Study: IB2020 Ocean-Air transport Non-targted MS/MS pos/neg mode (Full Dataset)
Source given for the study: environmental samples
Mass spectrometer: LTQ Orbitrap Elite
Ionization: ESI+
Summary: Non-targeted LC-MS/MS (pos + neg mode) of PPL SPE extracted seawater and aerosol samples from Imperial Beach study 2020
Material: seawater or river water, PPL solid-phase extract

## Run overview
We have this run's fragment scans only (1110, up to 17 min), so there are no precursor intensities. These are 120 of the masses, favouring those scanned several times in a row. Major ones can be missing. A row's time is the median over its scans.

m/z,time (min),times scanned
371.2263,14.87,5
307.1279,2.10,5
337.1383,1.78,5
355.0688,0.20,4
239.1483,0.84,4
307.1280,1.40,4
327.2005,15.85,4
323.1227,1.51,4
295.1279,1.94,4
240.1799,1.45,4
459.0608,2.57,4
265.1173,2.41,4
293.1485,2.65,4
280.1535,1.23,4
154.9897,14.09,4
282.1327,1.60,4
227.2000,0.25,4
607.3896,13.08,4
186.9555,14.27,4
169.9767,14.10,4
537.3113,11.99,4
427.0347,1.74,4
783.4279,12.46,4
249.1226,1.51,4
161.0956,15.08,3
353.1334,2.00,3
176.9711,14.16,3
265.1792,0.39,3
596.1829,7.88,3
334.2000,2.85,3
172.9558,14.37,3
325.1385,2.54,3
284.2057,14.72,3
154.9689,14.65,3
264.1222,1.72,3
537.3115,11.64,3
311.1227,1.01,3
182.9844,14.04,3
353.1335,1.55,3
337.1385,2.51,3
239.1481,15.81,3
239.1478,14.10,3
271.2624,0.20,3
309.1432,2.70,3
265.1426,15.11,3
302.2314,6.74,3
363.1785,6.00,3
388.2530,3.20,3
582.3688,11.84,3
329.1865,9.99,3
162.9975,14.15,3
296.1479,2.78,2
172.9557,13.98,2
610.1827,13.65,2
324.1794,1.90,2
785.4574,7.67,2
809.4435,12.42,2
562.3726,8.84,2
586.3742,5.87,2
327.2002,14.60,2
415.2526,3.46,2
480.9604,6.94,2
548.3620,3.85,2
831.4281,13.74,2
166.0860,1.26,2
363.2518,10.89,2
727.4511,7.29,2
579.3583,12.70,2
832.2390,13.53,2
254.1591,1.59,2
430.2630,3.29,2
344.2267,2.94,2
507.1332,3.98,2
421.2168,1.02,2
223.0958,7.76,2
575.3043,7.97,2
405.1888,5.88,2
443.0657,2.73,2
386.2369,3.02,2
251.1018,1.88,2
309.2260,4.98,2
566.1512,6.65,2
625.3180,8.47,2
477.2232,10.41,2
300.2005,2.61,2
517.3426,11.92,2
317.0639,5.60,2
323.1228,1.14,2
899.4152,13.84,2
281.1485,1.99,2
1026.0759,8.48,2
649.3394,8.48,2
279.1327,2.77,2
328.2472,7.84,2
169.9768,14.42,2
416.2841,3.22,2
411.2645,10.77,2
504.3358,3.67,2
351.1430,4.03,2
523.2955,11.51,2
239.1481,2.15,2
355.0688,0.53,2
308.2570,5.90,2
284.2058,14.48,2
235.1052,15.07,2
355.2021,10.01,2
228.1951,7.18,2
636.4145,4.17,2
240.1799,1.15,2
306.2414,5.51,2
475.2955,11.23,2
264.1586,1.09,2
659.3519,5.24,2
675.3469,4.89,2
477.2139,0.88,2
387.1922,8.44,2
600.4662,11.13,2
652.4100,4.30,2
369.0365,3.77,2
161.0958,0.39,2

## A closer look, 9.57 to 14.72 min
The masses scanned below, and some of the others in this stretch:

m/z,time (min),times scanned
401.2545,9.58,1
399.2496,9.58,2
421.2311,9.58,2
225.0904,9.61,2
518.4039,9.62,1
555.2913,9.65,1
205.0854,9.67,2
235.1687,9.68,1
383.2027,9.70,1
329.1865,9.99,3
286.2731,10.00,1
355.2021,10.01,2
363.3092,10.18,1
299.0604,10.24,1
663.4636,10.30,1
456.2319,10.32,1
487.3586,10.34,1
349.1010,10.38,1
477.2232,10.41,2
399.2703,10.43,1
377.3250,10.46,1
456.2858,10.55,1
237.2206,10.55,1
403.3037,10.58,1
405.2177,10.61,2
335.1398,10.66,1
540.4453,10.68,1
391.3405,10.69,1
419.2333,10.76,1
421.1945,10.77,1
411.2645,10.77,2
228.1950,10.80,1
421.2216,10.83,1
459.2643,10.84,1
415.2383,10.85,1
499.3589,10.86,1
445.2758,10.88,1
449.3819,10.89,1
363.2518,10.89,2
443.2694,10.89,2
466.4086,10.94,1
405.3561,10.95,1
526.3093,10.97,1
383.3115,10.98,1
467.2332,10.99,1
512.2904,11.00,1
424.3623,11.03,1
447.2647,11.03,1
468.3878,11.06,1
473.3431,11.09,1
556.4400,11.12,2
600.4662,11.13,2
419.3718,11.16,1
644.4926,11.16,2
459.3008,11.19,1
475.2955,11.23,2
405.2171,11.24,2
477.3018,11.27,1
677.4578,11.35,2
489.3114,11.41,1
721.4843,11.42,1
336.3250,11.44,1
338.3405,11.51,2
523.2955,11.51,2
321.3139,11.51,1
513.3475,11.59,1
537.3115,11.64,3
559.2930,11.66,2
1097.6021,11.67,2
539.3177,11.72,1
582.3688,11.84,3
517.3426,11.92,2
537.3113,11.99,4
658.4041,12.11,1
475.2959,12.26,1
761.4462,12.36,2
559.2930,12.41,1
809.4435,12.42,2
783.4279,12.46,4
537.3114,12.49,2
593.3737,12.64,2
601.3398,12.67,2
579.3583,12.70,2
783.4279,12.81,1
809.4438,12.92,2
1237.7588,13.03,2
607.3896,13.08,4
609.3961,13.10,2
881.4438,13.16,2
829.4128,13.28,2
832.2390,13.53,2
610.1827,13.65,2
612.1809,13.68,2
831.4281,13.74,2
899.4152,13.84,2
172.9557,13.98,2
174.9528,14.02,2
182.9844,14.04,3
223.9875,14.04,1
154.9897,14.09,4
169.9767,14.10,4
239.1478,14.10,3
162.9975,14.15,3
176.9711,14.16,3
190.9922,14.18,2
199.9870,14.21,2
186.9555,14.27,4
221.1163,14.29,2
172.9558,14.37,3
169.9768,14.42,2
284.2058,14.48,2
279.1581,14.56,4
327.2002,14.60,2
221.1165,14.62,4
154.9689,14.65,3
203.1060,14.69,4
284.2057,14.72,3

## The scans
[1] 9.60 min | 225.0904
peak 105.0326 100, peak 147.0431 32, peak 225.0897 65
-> Likely Dibenzoylmethane, O=C(CC(=O)c1ccccc1)c1ccccc1 (C15H12O2, [M+H]+).
Structure candidates for C15H12O2 [M+H]+, most likely first:
75% Dibenzoylmethane, O=C(CC(=O)c1ccccc1)c1ccccc1
25% other
Peaks:
105.0326 C7H5O+ benzoyl
147.0431 C9H7O2+ (piece *C(=O)CC(=O)c1ccccc1)
225.0897 C15H13O2+ precursor

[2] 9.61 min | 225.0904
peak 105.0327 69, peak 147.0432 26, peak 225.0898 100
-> Likely formula C15H12O2 ([M+H]+, ion C15H13O2+).
Structure candidates for C15H12O2 [M+H]+, most likely first:
48% Dibenzoylmethane, O=C(CC(=O)c1ccccc1)c1ccccc1
8% 4-Hydroxychalcone, O=C(C=Cc1ccc(O)cc1)c1ccccc1
44% other
Peaks:
105.0327 C7H5O+ (loss of C8H8O)
147.0432 C9H7O2+ (loss of C6H6)
225.0898 C15H13O2+ precursor

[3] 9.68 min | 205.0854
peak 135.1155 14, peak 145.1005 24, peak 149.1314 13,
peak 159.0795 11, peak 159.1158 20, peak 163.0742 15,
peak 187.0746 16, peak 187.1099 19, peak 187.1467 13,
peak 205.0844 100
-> Composition C12H13O3+; not identified further.
Peaks:
159.0795 C11H11O+ (loss of CH2O2)
163.0742 C10H11O2+ (loss of C2H2O)
187.0746 C12H11O2+ (loss of H2O)
205.0844 C12H13O3+ precursor

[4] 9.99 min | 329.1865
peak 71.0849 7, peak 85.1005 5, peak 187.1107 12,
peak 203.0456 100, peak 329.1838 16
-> Fragments with one fitting formula: 85.1005 C6H13+, 71.0849 C5H11+. Formula candidates: C17H30O4P+, score 0.22; C22H26NaO+, score 0.10. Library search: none.

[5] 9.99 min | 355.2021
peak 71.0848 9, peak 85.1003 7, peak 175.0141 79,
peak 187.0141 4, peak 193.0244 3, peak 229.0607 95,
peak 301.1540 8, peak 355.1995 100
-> Likely formula C19H31O4P ([M+H]+, ion C19H32O4P+).
Peaks:
71.0848 C5H11+
85.1003 C6H13+
175.0141 C6H8O4P+ (loss of C13H24)
187.0141 C7H8O4P+ (loss of C12H24)
229.0607 C10H14O4P+ (loss of C9H18)
301.1540 C15H26O4P+ (loss of C4H6)
355.1995 C19H32O4P+ precursor

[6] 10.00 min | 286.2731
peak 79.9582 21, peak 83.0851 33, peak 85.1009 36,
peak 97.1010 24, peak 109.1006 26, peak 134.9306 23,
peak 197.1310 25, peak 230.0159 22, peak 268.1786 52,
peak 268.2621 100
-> Likely formula C17H35NO2 ([M+H]+, ion C17H36NO2+).
Peaks:
83.0851 C6H11+
85.1009 C6H13+
97.1010 C7H13+ (loss of C10H23NO2)
109.1006 C8H13+
268.2621 C17H34NO+ (loss of H2O)

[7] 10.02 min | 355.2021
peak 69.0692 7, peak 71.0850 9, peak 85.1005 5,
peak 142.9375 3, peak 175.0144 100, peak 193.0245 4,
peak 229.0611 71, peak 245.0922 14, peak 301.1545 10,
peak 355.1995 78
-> Likely formula C19H31O4P ([M+H]+, ion C19H32O4P+).
Peaks:
69.0692 C5H9+
71.0850 C5H11+
85.1005 C6H13+
175.0144 C6H8O4P+ (loss of C13H24)
229.0611 C10H14O4P+ (loss of C9H18)
245.0922 C11H18O4P+ (loss of C8H14)
301.1545 C15H26O4P+ (loss of C4H6)
355.1995 C19H32O4P+ precursor

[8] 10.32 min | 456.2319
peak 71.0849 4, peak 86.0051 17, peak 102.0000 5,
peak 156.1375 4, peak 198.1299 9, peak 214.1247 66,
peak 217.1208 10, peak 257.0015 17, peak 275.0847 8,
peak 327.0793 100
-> Formula candidates: C23H39NO4PS+, score 0.10. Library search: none.

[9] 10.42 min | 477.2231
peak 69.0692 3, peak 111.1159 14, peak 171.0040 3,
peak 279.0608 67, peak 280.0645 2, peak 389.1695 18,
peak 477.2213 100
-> [M+Na]+ of C27H34O6; a weak lead is CC(C)C(=O)OCC(C)(C)C(OC(=O)c1ccccc1C(=O)OCc1ccccc1)C(C)C or something close to it.
Peaks:
69.0692 C5H9+
111.1159 C8H15+
279.0608 C15H12NaO4+ (loss of C12H22O2)
389.1695 C23H26NaO4+ (loss of C4H8O2)
477.2213 C27H34NaO6+ precursor

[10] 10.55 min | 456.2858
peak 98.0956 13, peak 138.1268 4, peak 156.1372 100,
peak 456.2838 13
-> Fragments with one fitting formula: 156.1372 C9H18NO+, 98.0956 C6H12N+. Formula candidates: C24H43NO5P+, score 0.28. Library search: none.

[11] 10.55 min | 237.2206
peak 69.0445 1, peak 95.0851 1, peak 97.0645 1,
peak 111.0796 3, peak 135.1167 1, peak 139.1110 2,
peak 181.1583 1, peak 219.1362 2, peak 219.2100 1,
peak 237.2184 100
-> Likely formula C16H28O ([M+H]+, ion C16H29O+).
Peaks:
95.0851 C7H11+ (loss of C9H18O)
97.0645 C6H9O+ (loss of C10H20)
111.0796 C7H11O+ (loss of C9H18)
135.1167 C10H15+ (loss of C6H14O)
139.1110 C9H15O+ (loss of C7H14)
181.1583 C12H21O+ (loss of C4H8)
219.2100 C16H27+ (loss of H2O)
237.2184 C16H29O+ precursor

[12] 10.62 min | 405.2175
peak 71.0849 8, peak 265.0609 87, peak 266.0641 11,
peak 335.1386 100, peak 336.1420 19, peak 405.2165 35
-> Likely formula C23H33O4P ([M+H]+, ion C23H34O4P+).
Structure candidates for C23H33O4P [M+H]+, most likely first:
17% CCC(C)(C)c1ccc(OP(=O)(OC)Oc2ccc(C(C)(C)CC)cc2)cc1 (in silico)
83% other
Peaks:
71.0849 C5H11+
265.0609 C13H14O4P+ (loss of C10H20)
335.1386 C18H24O4P+ (loss of C5H10)
405.2165 C23H34O4P+ precursor

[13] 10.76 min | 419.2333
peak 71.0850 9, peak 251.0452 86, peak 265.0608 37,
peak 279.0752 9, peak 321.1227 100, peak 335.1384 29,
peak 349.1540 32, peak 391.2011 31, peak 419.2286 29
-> Formula only (level 4): C24H35O4P, [M+H]+.
Peaks:
71.0850 C5H11+
251.0452 C12H12O4P+ (loss of C12H24)
265.0608 C13H14O4P+ (loss of C11H22)
279.0752 C14H16O4P+ (loss of C10H20)
321.1227 C17H22O4P+ (loss of C7H14)
335.1384 C18H24O4P+ (loss of C6H12)
349.1540 C19H26O4P+ (loss of C5H10)
391.2011 C22H32O4P+ (loss of C2H4)
419.2286 C24H36O4P+ precursor

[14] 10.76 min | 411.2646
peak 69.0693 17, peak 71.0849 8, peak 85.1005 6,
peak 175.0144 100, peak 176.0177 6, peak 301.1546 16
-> Fragments with one fitting formula: 85.1005 C6H13+, 71.0849 C5H11+, 69.0693 C5H9+. Formula candidates: C23H40O4P+, score 0.37. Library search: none.

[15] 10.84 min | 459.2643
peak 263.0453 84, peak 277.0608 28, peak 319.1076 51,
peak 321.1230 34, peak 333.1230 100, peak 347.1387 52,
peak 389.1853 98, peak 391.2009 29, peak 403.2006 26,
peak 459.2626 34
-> Losses from the precursor: C4H8 to 403.2006, C5H8 to 391.2009. Formula candidates: C27H40O4P+, score 0.83. The first would be C27H39O4P as [M+H]+. Under C27H40O4P+: assigned product ions: 403.2006 C23H32O4P+, 391.2009 C22H32O4P+, 389.1853 C22H30O4P+, 347.1387 C19H24O4P+, 333.1230 C18H22O4P+, 321.1230 C17H22O4P+, 319.1076 C17H20O4P+, 277.0608 C14H14O4P+, 263.0453 C13H12O4P+. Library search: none.

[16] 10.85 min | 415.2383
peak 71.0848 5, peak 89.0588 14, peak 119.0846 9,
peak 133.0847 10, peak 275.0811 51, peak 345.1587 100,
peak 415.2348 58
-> Fragments with one fitting formula: 133.0847 C6H13O3+, 119.0846 C9H11+, 89.0588 C4H9O2+. No confident formula. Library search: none.

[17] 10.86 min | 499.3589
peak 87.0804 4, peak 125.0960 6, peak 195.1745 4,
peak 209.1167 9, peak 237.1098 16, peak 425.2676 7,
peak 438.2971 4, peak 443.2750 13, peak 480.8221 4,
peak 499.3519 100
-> No confident formula. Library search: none.

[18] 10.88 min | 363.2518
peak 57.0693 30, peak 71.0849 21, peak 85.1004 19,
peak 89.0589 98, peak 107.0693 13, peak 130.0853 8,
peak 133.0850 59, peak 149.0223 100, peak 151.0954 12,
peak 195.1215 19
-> Likely formula C22H34O4 ([M+H]+, ion C22H35O4+). Likely class: Benzene and substituted derivatives.
Structure candidates for C22H34O4 [M+H]+, most likely first:
20% Diisoheptyl phthalate, CC(C)CCCCOC(=O)c1ccccc1C(=O)OCCCCC(C)C
20% Diheptyl phthalate, CCCCCCCOC(=O)c1ccccc1C(=O)OCCCCCCC
5% bis(2,4-dimethylpentan-3-yl) benzene-1,2-dicarboxylate, CC(C)C(OC(=O)c1ccccc1C(=O)OC(C(C)C)C(C)C)C(C)C
55% other
Peaks:
57.0693 C4H9+
71.0849 C5H11+
85.1004 C6H13+
107.0693 C4H11O3+
149.0223 C8H5O3+
151.0954 C6H15O4+

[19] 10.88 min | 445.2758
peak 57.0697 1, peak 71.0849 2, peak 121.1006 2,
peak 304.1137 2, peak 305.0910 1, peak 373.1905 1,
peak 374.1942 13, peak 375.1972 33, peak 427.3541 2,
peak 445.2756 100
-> Fragments with one fitting formula: 121.1006 C9H13+, 71.0849 C5H11+. No confident formula. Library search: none.

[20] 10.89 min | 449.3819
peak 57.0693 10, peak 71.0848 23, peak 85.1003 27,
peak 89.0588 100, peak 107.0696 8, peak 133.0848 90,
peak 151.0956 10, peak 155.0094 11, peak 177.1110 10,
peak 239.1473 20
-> [M+H]+ of C25H52O6; a weak lead is CCCCCCCCCCCCCCCOCCOCCOCCOCCOCCO or something close to it. Likely class: Organooxygen compounds.
Peaks:
57.0693 C4H9+
71.0848 C5H11+
85.1003 C6H13+
107.0696 C4H11O3+
151.0956 C6H15O4+
239.1473 C10H23O6+

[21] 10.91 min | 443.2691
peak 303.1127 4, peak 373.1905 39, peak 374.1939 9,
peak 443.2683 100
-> Tentative composition C27H40O3P+.
Structure candidates for C27H39O3P [M+H]+, most likely first:
8% CCC(C)(C)c1ccc2c(c1)OP(=O)(O)c1c-2cc(C(C)(C)CC)cc1C(C)(C)CC
6% CCC(C)(C)c1cc2c(c(C(C)(C)CC)c1)OP(=O)(O)c1cc(C(C)(C)CC)ccc1-2
86% other
Peaks:
303.1127 C17H20O3P+ (loss of C10H20)
373.1905 C22H30O3P+ (loss of C5H10)
443.2683 C27H40O3P+ precursor

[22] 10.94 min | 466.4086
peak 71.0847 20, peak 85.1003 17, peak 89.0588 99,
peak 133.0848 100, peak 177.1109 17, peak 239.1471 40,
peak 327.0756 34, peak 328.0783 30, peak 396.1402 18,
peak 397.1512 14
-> Comes out with scan 20, and together they fit one molecule, C25H52O6, as [M+H]+ there and [M+NH4]+ here. That would make the ion C25H56NO6+.
Structure candidates for C25H52O6 [M+NH4]+, most likely first:
53% CCCCCCCCCCCCCCCOCCOCCOCCOCCOCCO
47% other
Peaks:
71.0847 C5H11+
85.1003 C6H13+
239.1471 C10H23O6+

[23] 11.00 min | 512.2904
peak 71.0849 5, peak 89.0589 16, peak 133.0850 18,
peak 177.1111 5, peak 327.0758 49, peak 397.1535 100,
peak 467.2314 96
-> Losses from the precursor: C2H7N to 467.2314. Fragments with one fitting formula: 133.0850 C6H13O3+, 89.0589 C4H9O2+, 71.0849 C5H11+. Often a marker: 133.0850 (polyethylene glycol unit), 89.0589 (polyethylene glycol unit); isomers are possible. No confident formula. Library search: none.

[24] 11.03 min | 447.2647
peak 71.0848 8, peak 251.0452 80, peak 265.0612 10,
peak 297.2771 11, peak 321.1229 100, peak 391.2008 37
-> Losses from the precursor: C4H8 to 391.2008. Formula candidates: C26H40O4P+, score 0.71. The first would be C26H39O4P as [M+H]+. Under C26H40O4P+: assigned product ions: 391.2008 C22H32O4P+, 321.1229 C17H22O4P+, 265.0612 C13H14O4P+, 251.0452 C12H12O4P+, 71.0848 C5H11+. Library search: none.

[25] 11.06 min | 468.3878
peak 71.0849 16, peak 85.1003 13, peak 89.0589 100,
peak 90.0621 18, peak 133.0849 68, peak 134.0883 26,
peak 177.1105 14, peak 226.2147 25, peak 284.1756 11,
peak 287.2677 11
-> Composition C24H54NO7+; not identified further.
Peaks:
71.0849 C5H11+
85.1003 C6H13+
226.2147 C14H28NO+

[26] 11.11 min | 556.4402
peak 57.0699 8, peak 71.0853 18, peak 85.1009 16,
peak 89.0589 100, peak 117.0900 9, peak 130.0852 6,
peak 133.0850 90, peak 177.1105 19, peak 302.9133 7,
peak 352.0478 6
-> Likely Octaethylene glycol monododecyl ether, CCCCCCCCCCCCOCCOCCOCCOCCOCCOCCOCCOCCO or a close isomer (C28H58O9, [M+NH4]+). Likely class: Organooxygen compounds.
Peaks:
57.0699 C4H9+
71.0853 C5H11+
85.1009 C6H13+
89.0589 C4H9O2+
117.0900 C6H13O2+
133.0850 C6H13O3+
177.1105 C8H17O4+

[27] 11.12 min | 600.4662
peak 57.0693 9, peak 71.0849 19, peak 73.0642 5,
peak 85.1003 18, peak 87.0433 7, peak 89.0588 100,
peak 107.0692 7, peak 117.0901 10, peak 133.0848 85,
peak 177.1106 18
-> Neutral formula C30H62O10 ([M+NH4]+); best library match Polidocanol, SMILES CCCCCCCCCCCCOCCOCCOCCOCCOCCOCCOCCOCCOCCO. Branching and double-bond position are not determined by this spectrum.
Peaks:
57.0693 C4H9+
71.0849 C5H11+
73.0642 C4H9O+
85.1003 C6H13+
87.0433 C4H7O2+
89.0588 C4H9O2+
107.0692 C4H11O3+
117.0901 C6H13O2+
133.0848 C6H13O3+
177.1106 C8H17O4+

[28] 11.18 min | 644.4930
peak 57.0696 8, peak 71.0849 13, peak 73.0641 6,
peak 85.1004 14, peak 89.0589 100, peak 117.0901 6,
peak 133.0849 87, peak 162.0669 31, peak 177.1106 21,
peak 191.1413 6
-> [M+NH4]+ of C32H66O11; a weak lead is CCCCCCCCCCCCOCCOCCOCCOCCOCCOCCOCCOCCOCCOCCO or something close to it.
Structure candidates for C32H66O11 [M+NH4]+, most likely first:
36% CCCCCCCCCCCCOCCOCCOCCOCCOCCOCCOCCOCCOCCOCCO
64% other
Peaks:
57.0696 C4H9+
71.0849 C5H11+
73.0641 C4H9O+
85.1004 C6H13+
89.0589 C4H9O2+
117.0901 C6H13O2+
133.0849 C6H13O3+
162.0669 C10H10O2+•
177.1106 C8H17O4+
191.1413 C13H19O+

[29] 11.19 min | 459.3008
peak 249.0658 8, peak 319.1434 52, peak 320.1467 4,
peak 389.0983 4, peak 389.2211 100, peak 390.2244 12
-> Formula candidates: C28H44O3P+, score 0.15. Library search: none.

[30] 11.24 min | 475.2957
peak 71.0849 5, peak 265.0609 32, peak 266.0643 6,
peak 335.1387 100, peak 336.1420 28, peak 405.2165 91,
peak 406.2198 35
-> Tentative composition C28H44O4P+.
Peaks:
71.0849 C5H11+
265.0609 C13H14O4P+
335.1387 C18H24O4P+ (loss of C10H20)
405.2165 C23H34O4P+ (loss of C5H10)

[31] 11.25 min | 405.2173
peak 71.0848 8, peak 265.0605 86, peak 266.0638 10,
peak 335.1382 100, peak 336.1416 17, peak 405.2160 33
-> Likely formula C23H33O4P ([M+H]+, ion C23H34O4P+).
Structure candidates for C23H33O4P [M+H]+, most likely first:
17% CCC(C)(C)c1ccc(OP(=O)(OC)Oc2ccc(C(C)(C)CC)cc2)cc1 (in silico)
83% other
Peaks:
71.0848 C5H11+
265.0605 C13H14O4P+ (loss of C10H20)
335.1382 C18H24O4P+ (loss of C5H10)
405.2160 C23H34O4P+ precursor

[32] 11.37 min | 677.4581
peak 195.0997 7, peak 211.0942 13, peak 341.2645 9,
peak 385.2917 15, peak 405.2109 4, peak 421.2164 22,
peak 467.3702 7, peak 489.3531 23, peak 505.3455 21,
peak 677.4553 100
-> Tentative composition C37H66NaO9+.
Peaks:
195.0997 C11H15O3+
211.0942 C11H15O4+
341.2645 C18H38NaO4+
385.2917 C22H41O5+
421.2164 C21H34NaO7+
467.3702 C28H51O5+
489.3531 C30H49O5+
505.3455 C28H50NaO6+ (loss of C9H16O3)
677.4553 C37H66NaO9+ precursor

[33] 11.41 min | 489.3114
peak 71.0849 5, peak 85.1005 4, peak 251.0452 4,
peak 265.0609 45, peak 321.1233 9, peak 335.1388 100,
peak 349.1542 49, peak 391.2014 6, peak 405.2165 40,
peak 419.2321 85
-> Likely formula C29H45O4P ([M+H]+, ion C29H46O4P+).
Peaks:
71.0849 C5H11+
251.0452 C12H12O4P+
265.0609 C13H14O4P+
321.1233 C17H22O4P+ (loss of C12H24)
335.1388 C18H24O4P+ (loss of C11H22)
349.1542 C19H26O4P+ (loss of C10H20)
391.2014 C22H32O4P+ (loss of C7H14)
405.2165 C23H34O4P+ (loss of C6H12)
419.2321 C24H36O4P+ (loss of C5H10)

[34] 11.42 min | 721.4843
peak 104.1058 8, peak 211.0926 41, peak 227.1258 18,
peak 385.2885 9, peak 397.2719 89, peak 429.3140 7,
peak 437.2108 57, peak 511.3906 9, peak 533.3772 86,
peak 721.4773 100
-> Fragments with one fitting formula: 104.1058 C5H14NO+. No confident formula. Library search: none.

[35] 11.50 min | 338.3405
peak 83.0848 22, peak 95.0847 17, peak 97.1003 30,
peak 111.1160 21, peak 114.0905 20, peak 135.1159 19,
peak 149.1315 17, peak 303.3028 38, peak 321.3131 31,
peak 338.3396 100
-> [M+H]+ of FA 22:1 amide, C22H43NO; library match, given at the level the spectrum supports.
Peaks:
83.0848 C6H11+
95.0847 C7H11+
97.1003 C7H13+
111.1160 C8H15+
114.0905 C6H12NO+
135.1159 C10H15+
149.1315 C11H17+
303.3028 C22H39+ (loss of H2O + NH3)
321.3131 C22H41O+ (loss of NH3)
338.3396 C22H44NO+ precursor

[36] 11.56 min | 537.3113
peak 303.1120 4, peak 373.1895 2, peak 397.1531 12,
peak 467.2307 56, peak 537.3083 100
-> Tentative composition C33H46O4P+. Likely class: Organic phosphoric acids and derivatives.
Structure candidates for C33H45O4P [M+H]+, most likely first:
36% tris[4-(2-methylbutan-2-yl)phenyl] phosphate, CCC(C)(C)c1ccc(OP(=O)(Oc2ccc(C(C)(C)CC)cc2)Oc2ccc(C(C)(C)CC)cc2)cc1
10% tris[2-(2-methylbutan-2-yl)phenyl] phosphate, CCC(C)(C)c1ccccc1OP(=O)(Oc1ccccc1C(C)(C)CC)Oc1ccccc1C(C)(C)CC
4% tris(2-pentylphenyl) phosphate, CCCCCc1ccccc1OP(=O)(Oc1ccccc1CCCCC)Oc1ccccc1CCCCC
4% tris(4-pentylphenyl) phosphate, CCCCCc1ccc(OP(=O)(Oc2ccc(CCCCC)cc2)Oc2ccc(CCCCC)cc2)cc1
46% other
Peaks:
303.1120 C17H20O3P+
397.1531 C23H26O4P+ (loss of C10H20)
467.2307 C28H36O4P+ (loss of C5H10)
537.3083 C33H46O4P+ precursor

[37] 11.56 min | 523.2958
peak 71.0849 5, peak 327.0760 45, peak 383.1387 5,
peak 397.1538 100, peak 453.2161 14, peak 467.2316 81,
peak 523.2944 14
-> Tentative composition C32H44O4P+.
Structure candidates for C32H43O4P [M+H]+, most likely first:
12% CCC(C)(C)c1ccc(OP(=O)(Oc2ccc(C(C)(C)C)cc2)Oc2ccc(C(C)(C)CC)cc2)cc1 (in silico)
88% other
Peaks:
71.0849 C5H11+
327.0760 C18H16O4P+ (loss of C14H28)
383.1387 C22H24O4P+ (loss of C10H20)
397.1538 C23H26O4P+ (loss of C9H18)
453.2161 C27H34O4P+ (loss of C5H10)
467.2316 C28H36O4P+ (loss of C4H8)
523.2944 C32H44O4P+ precursor

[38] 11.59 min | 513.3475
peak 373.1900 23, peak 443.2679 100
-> Tentative composition C32H50O3P+. Another ion of the same compound would help confirm this.
Peaks:
373.1900 C22H30O3P+ (loss of C10H20)
443.2679 C27H40O3P+ (loss of C5H10)

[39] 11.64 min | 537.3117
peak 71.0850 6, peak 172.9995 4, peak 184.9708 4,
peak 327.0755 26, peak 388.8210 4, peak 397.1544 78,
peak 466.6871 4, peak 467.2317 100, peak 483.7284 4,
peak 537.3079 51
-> Likely formula C33H45O4P ([M+H]+, ion C33H46O4P+).
Structure candidates for C33H45O4P [M+H]+, most likely first:
49% tris[4-(2-methylbutan-2-yl)phenyl] phosphate, CCC(C)(C)c1ccc(OP(=O)(Oc2ccc(C(C)(C)CC)cc2)Oc2ccc(C(C)(C)CC)cc2)cc1
5% tris[2-(2-methylbutan-2-yl)phenyl] phosphate, CCC(C)(C)c1ccccc1OP(=O)(Oc1ccccc1C(C)(C)CC)Oc1ccccc1C(C)(C)CC
46% other
Peaks:
71.0850 C5H11+
172.9995 C6H6O4P+
327.0755 C18H16O4P+
397.1544 C23H26O4P+ (loss of C10H20)
467.2317 C28H36O4P+ (loss of C5H10)
537.3079 C33H46O4P+ precursor

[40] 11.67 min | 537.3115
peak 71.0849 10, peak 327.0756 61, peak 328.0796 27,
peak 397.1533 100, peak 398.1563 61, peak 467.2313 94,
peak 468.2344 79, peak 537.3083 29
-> [M+H]+ of C33H45O4P; a weak lead is tris[4-(2-methylbutan-2-yl)phenyl] phosphate, CCC(C)(C)c1ccc(OP(=O)(Oc2ccc(C(C)(C)CC)cc2)Oc2ccc(C(C)(C)CC)cc2)cc1 or something close to it.
Structure candidates for C33H45O4P [M+H]+, most likely first:
42% tris[4-(2-methylbutan-2-yl)phenyl] phosphate, CCC(C)(C)c1ccc(OP(=O)(Oc2ccc(C(C)(C)CC)cc2)Oc2ccc(C(C)(C)CC)cc2)cc1
10% tris[2-(2-methylbutan-2-yl)phenyl] phosphate, CCC(C)(C)c1ccccc1OP(=O)(Oc1ccccc1C(C)(C)CC)Oc1ccccc1C(C)(C)CC
48% other
Peaks:
71.0849 C5H11+
327.0756 C18H16O4P+
397.1533 C23H26O4P+ (loss of C10H20)
467.2313 C28H36O4P+ (loss of C5H10)
537.3083 C33H46O4P+ precursor

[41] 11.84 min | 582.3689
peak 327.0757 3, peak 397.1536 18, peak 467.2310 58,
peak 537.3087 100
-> Losses from the precursor: C2H7N to 537.3087. Formula candidates: C35H53NO4P+, score 0.73. Under C35H53NO4P+: assigned ions: 537.3087 C33H46O4P+, 467.2310 C28H36O4P+, 397.1536 C23H26O4P+. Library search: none.

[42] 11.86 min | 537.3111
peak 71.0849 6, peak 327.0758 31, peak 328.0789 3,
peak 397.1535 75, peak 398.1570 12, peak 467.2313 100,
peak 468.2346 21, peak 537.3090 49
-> [M+H]+ of C33H45O4P; a weak lead is tris[4-(2-methylbutan-2-yl)phenyl] phosphate, CCC(C)(C)c1ccc(OP(=O)(Oc2ccc(C(C)(C)CC)cc2)Oc2ccc(C(C)(C)CC)cc2)cc1 or something close to it.
Structure candidates for C33H45O4P [M+H]+, most likely first:
42% tris[4-(2-methylbutan-2-yl)phenyl] phosphate, CCC(C)(C)c1ccc(OP(=O)(Oc2ccc(C(C)(C)CC)cc2)Oc2ccc(C(C)(C)CC)cc2)cc1
10% tris[2-(2-methylbutan-2-yl)phenyl] phosphate, CCC(C)(C)c1ccccc1OP(=O)(Oc1ccccc1C(C)(C)CC)Oc1ccccc1C(C)(C)CC
48% other
Peaks:
71.0849 C5H11+
327.0758 C18H16O4P+
397.1535 C23H26O4P+ (loss of C10H20)
467.2313 C28H36O4P+ (loss of C5H10)
537.3090 C33H46O4P+ precursor

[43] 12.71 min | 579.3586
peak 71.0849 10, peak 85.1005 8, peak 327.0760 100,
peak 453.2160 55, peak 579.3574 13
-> Likely formula C36H51O4P ([M+H]+, ion C36H52O4P+).
Structure candidates for C36H51O4P [M+H]+, most likely first:
5% bis(4-nonylphenyl) phenyl phosphate, CCCCCCCCCc1ccc(OP(=O)(Oc2ccccc2)Oc2ccc(CCCCCCCCC)cc2)cc1
5% bis(2-nonylphenyl) phenyl phosphate, CCCCCCCCCc1ccccc1OP(=O)(Oc1ccccc1)Oc1ccccc1CCCCCCCCC
90% other
Peaks:
71.0849 C5H11+
85.1005 C6H13+
327.0760 C18H16O4P+
453.2160 C27H34O4P+ (loss of C9H18)
579.3574 C36H52O4P+ precursor

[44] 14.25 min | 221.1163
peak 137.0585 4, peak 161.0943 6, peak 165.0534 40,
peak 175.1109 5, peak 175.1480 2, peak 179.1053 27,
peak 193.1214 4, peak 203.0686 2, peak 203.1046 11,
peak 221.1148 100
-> Composition C13H17O3+; not identified further.
Peaks:
137.0585 C8H9O2+ (loss of C5H8O)
161.0943 C11H13O+ (loss of C2H4O2)
165.0534 C9H9O3+ (loss of C4H8)
175.1109 C12H15O+ (loss of CH2O2)
179.1053 C11H15O2+ (loss of C2H2O)
193.1214 C12H17O2+ (loss of CO)
203.1046 C13H15O2+ (loss of H2O)
221.1148 C13H17O3+ precursor

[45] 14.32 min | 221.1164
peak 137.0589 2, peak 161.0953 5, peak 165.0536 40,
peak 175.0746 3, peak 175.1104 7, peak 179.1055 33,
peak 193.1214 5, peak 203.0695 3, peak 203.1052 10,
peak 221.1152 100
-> Composition C13H17O3+; not identified further.
Peaks:
137.0589 C8H9O2+ (loss of C5H8O)
161.0953 C11H13O+ (loss of C2H4O2)
165.0536 C9H9O3+ (loss of C4H8)
175.0746 C11H11O2+ (loss of C2H6O)
175.1104 C12H15O+ (loss of CH2O2)
179.1055 C11H15O2+ (loss of C2H2O)
193.1214 C12H17O2+ (loss of CO)
203.1052 C13H15O2+ (loss of H2O)
221.1152 C13H17O3+ precursor

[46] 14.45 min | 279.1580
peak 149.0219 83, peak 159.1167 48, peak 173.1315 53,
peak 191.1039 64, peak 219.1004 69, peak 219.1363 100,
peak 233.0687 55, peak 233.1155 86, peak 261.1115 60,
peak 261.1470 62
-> Composition C16H23O4+; not identified further.
Peaks:
149.0219 C8H5O3+ (loss of C8H18O)
173.1315 C13H17+ (loss of C3H6O4)
219.1004 C13H15O3+ (loss of C3H8O)
219.1363 C14H19O2+ (loss of C2H4O2)
233.1155 C14H17O3+ (loss of C2H6O)
261.1470 C16H21O3+ (loss of H2O)

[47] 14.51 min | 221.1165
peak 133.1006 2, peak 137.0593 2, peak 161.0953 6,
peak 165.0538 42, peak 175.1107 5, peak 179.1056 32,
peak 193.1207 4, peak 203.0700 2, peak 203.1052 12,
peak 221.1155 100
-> Composition C13H17O3+; not identified further.
Peaks:
133.1006 C10H13+ (loss of C3H4O3)
137.0593 C8H9O2+ (loss of C5H8O)
161.0953 C11H13O+ (loss of C2H4O2)
165.0538 C9H9O3+ (loss of C4H8)
175.1107 C12H15O+ (loss of CH2O2)
179.1056 C11H15O2+ (loss of C2H2O)
193.1207 C12H17O2+ (loss of CO)
203.1052 C13H15O2+ (loss of H2O)
221.1155 C13H17O3+ precursor

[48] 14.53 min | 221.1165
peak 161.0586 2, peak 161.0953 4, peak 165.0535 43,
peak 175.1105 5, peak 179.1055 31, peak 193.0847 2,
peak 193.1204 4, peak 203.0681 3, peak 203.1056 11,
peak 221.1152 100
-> Composition C13H17O3+; not identified further.
Peaks:
161.0586 C10H9O2+ (loss of C3H8O)
161.0953 C11H13O+ (loss of C2H4O2)
165.0535 C9H9O3+ (loss of C4H8)
175.1105 C12H15O+ (loss of CH2O2)
179.1055 C11H15O2+ (loss of C2H2O)
193.0847 C11H13O3+ (loss of C2H4)
193.1204 C12H17O2+ (loss of CO)
203.1056 C13H15O2+ (loss of H2O)
221.1152 C13H17O3+ precursor

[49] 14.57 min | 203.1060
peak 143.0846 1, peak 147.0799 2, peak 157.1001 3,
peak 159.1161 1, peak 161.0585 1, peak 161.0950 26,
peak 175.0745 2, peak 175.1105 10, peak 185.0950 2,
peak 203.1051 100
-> Composition C13H15O2+; not identified further.
Peaks:
143.0846 C11H11+ (loss of C2H4O2)
147.0799 C10H11O+ (loss of C3H4O)
157.1001 C12H13+ (loss of CH2O2)
159.1161 C12H15+ (loss of CO2)
161.0585 C10H9O2+ (loss of C3H6)
161.0950 C11H13O+ (loss of C2H2O)
175.0745 C11H11O2+ (loss of C2H4)
175.1105 C12H15O+ (loss of CO)
185.0950 C13H13O+ (loss of H2O)
203.1051 C13H15O2+ precursor

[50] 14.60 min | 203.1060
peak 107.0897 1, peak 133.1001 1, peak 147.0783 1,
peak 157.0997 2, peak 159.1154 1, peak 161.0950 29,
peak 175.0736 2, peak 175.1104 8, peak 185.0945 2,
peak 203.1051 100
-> Composition C13H15O2+; not identified further.
Peaks:
133.1001 C10H13+ (loss of C3H2O2)
157.0997 C12H13+ (loss of CH2O2)
159.1154 C12H15+ (loss of CO2)
161.0950 C11H13O+ (loss of C2H2O)
175.0736 C11H11O2+ (loss of C2H4)
175.1104 C12H15O+ (loss of CO)
185.0945 C13H13O+ (loss of H2O)
203.1051 C13H15O2+ precursor

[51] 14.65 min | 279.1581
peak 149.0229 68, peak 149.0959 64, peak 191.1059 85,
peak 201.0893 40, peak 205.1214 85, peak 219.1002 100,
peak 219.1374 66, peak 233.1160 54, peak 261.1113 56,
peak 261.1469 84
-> Composition C16H23O4+; not identified further.
Peaks:
149.0229 C8H5O3+ (loss of C8H18O)
149.0959 C10H13O+ (loss of C6H10O3)
191.1059 C12H15O2+ (loss of C4H8O2)
201.0893 C13H13O2+
205.1214 C13H17O2+ (loss of C3H6O2)
219.1002 C13H15O3+ (loss of C3H8O)
233.1160 C14H17O3+ (loss of C2H6O)
261.1469 C16H21O3+ (loss of H2O)

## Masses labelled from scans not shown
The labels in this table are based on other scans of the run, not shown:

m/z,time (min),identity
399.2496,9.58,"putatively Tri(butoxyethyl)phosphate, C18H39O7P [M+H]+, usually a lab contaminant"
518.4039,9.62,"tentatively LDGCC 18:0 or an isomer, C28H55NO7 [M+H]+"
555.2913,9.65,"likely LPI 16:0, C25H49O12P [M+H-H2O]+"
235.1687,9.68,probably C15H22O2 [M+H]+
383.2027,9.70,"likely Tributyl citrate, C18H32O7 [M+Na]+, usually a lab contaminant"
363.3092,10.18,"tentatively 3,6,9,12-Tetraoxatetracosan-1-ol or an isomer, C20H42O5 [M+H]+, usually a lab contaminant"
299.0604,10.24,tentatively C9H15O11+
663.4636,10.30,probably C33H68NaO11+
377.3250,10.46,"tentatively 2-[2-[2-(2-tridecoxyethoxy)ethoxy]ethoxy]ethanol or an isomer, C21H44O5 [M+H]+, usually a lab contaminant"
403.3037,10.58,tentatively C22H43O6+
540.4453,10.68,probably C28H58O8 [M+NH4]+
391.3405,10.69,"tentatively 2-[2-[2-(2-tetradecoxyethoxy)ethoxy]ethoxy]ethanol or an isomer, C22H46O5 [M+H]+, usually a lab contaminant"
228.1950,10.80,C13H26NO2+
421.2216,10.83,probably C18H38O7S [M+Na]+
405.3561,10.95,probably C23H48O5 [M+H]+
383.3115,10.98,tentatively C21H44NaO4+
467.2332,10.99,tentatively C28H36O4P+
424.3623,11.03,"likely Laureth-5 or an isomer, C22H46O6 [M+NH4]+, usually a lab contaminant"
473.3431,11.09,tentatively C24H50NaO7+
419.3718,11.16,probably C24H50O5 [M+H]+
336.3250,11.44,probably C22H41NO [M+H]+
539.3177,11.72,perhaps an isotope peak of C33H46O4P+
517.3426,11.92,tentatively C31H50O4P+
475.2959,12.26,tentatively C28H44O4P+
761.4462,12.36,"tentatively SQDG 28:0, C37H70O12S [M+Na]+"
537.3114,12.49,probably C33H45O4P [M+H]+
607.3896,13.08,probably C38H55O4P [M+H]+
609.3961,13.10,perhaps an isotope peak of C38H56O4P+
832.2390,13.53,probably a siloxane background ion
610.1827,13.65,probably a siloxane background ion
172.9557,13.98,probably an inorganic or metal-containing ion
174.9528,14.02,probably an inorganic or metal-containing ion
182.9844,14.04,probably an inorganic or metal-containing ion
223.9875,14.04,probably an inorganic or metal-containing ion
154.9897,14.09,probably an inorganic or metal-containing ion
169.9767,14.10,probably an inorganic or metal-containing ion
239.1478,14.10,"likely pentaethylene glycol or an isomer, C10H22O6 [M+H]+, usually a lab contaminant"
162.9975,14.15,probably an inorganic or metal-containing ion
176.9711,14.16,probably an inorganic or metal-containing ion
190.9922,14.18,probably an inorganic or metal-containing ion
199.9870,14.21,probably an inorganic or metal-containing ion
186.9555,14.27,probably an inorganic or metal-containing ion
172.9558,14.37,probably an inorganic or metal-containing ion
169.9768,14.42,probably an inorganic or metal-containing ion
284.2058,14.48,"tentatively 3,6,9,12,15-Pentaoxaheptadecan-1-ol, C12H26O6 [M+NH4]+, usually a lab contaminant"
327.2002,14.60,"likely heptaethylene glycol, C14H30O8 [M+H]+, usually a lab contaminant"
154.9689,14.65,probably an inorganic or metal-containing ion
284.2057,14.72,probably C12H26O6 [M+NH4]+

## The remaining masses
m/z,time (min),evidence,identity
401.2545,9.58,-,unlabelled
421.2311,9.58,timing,"probably [M+Na]+ of the molecule that gives 399.2496 (putatively Tri(butoxyethyl)phosphate), usually a lab contaminant"
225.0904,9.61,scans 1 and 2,"likely Dibenzoylmethane, C15H12O2 [M+H]+"
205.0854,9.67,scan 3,C12H13O3+
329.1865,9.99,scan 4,unlabelled
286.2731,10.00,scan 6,probably C17H35NO2 [M+H]+
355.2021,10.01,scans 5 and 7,probably C19H31O4P [M+H]+
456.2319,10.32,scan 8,unlabelled
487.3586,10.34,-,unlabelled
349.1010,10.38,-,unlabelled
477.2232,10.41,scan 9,"tentatively CC(C)C(=O)OCC(C)(C)C(OC(=O)c1ccccc1C(=O)OCc1ccccc1)C(C)C or an isomer, C27H34O6 [M+Na]+, usually a lab contaminant"
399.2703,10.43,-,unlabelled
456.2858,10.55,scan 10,unlabelled
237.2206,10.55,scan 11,probably C16H28O [M+H]+
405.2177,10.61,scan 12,probably C23H33O4P [M+H]+
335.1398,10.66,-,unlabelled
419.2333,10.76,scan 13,probably C24H35O4P [M+H]+
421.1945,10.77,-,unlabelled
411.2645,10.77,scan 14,unlabelled
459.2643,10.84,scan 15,unlabelled
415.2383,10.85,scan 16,unlabelled
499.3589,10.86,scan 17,unlabelled
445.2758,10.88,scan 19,unlabelled
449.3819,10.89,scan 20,"tentatively CCCCCCCCCCCCCCCOCCOCCOCCOCCOCCO or an isomer, C25H52O6 [M+H]+, usually a lab contaminant"
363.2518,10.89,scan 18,probably C22H34O4 [M+H]+
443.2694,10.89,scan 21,tentatively C27H40O3P+
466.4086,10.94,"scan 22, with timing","probably [M+NH4]+ of the molecule that gives 449.3819 (tentatively CCCCCCCCCCCCCCCOCCOCCOCCOCCOCCO or an isomer), usually a lab contaminant"
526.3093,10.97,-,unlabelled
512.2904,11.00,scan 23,unlabelled
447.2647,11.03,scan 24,unlabelled
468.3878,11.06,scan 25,"C24H54NO7+, in a PEG-type series, so probably a contaminant"
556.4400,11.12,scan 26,"likely Octaethylene glycol monododecyl ether or an isomer, C28H58O9 [M+NH4]+, usually a lab contaminant"
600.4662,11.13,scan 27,"putatively Polidocanol or an isomer, C30H62O10 [M+NH4]+, usually a lab contaminant"
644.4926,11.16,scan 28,"tentatively CCCCCCCCCCCCOCCOCCOCCOCCOCCOCCOCCOCCOCCOCCO or an isomer, C32H66O11 [M+NH4]+, usually a lab contaminant"
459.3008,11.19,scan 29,unlabelled
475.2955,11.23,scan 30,tentatively C28H44O4P+
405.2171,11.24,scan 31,probably C23H33O4P [M+H]+
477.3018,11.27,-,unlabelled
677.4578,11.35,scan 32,tentatively C37H66NaO9+
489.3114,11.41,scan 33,probably C29H45O4P [M+H]+
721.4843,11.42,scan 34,unlabelled
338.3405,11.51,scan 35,"putatively FA 22:1 amide, C22H43NO [M+H]+, usually a lab contaminant"
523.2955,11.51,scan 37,tentatively C32H44O4P+
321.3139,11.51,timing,"probably [M+H-NH3]+ of the molecule that gives 338.3405 (putatively FA 22:1 amide), usually a lab contaminant"
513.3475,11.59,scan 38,tentatively C32H50O3P+
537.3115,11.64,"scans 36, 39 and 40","tentatively tris[4-(2-methylbutan-2-yl)phenyl] phosphate or an isomer, C33H45O4P [M+H]+, usually a lab contaminant"
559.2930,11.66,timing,"probably [M+Na]+ of the molecule that gives 537.3115 (tentatively tris[4-(2-methylbutan-2-yl)phenyl] phosphate or an isomer), usually a lab contaminant"
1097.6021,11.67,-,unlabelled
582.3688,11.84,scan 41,unlabelled
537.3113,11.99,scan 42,"tentatively tris[4-(2-methylbutan-2-yl)phenyl] phosphate or an isomer, C33H45O4P [M+H]+, usually a lab contaminant"
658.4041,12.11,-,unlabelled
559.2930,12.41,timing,probably [M+Na]+ of the molecule that gives 537.3114 (C33H45O4P)
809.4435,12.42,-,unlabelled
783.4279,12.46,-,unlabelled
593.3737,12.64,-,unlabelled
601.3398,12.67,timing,probably [M+Na]+ of the molecule that gives 579.3583 (C36H51O4P)
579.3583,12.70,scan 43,probably C36H51O4P [M+H]+
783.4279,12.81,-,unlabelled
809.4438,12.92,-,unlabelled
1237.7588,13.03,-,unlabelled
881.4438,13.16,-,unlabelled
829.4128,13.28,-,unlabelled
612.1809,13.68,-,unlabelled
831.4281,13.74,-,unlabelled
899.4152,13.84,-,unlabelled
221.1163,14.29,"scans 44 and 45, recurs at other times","C13H17O3+ (perhaps background, or a peak's tail)"
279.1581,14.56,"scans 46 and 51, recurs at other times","C16H23O4+ (perhaps background, or a peak's tail)"
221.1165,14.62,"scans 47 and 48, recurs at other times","C13H17O3+ (perhaps background, or a peak's tail)"
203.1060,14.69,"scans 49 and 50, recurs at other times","C13H15O2+ (perhaps background, or a peak's tail)"

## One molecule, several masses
- At 9.58 min, 2 masses probably come from one molecule, putatively Tri(butoxyethyl)phosphate (C18H39O7P), usually a lab contaminant: 399.2496 [M+H]+ and 421.2311 [M+Na]+.
- At 10.89 min, 2 masses probably come from one molecule, tentatively CCCCCCCCCCCCCCCOCCOCCOCCOCCOCCO or an isomer (C25H52O6), usually a lab contaminant: 449.3819 [M+H]+ and 466.4086 [M+NH4]+.
- At 11.51 min, 2 masses probably come from one molecule, putatively FA 22:1 amide (C22H43NO), usually a lab contaminant: 338.3405 [M+H]+ and 321.3139 [M+H-NH3]+.
- At 11.64 min, 2 masses probably come from one molecule, tentatively tris[4-(2-methylbutan-2-yl)phenyl] phosphate or an isomer (C33H45O4P), usually a lab contaminant: 537.3115 [M+H]+ and 559.2930 [M+Na]+.
- At 12.49 min, 2 masses probably come from one molecule, C33H45O4P: 537.3114 [M+H]+ and 559.2930 [M+Na]+.
- At 12.70 min, 2 masses probably come from one molecule, C36H51O4P: 579.3583 [M+H]+ and 601.3398 [M+Na]+.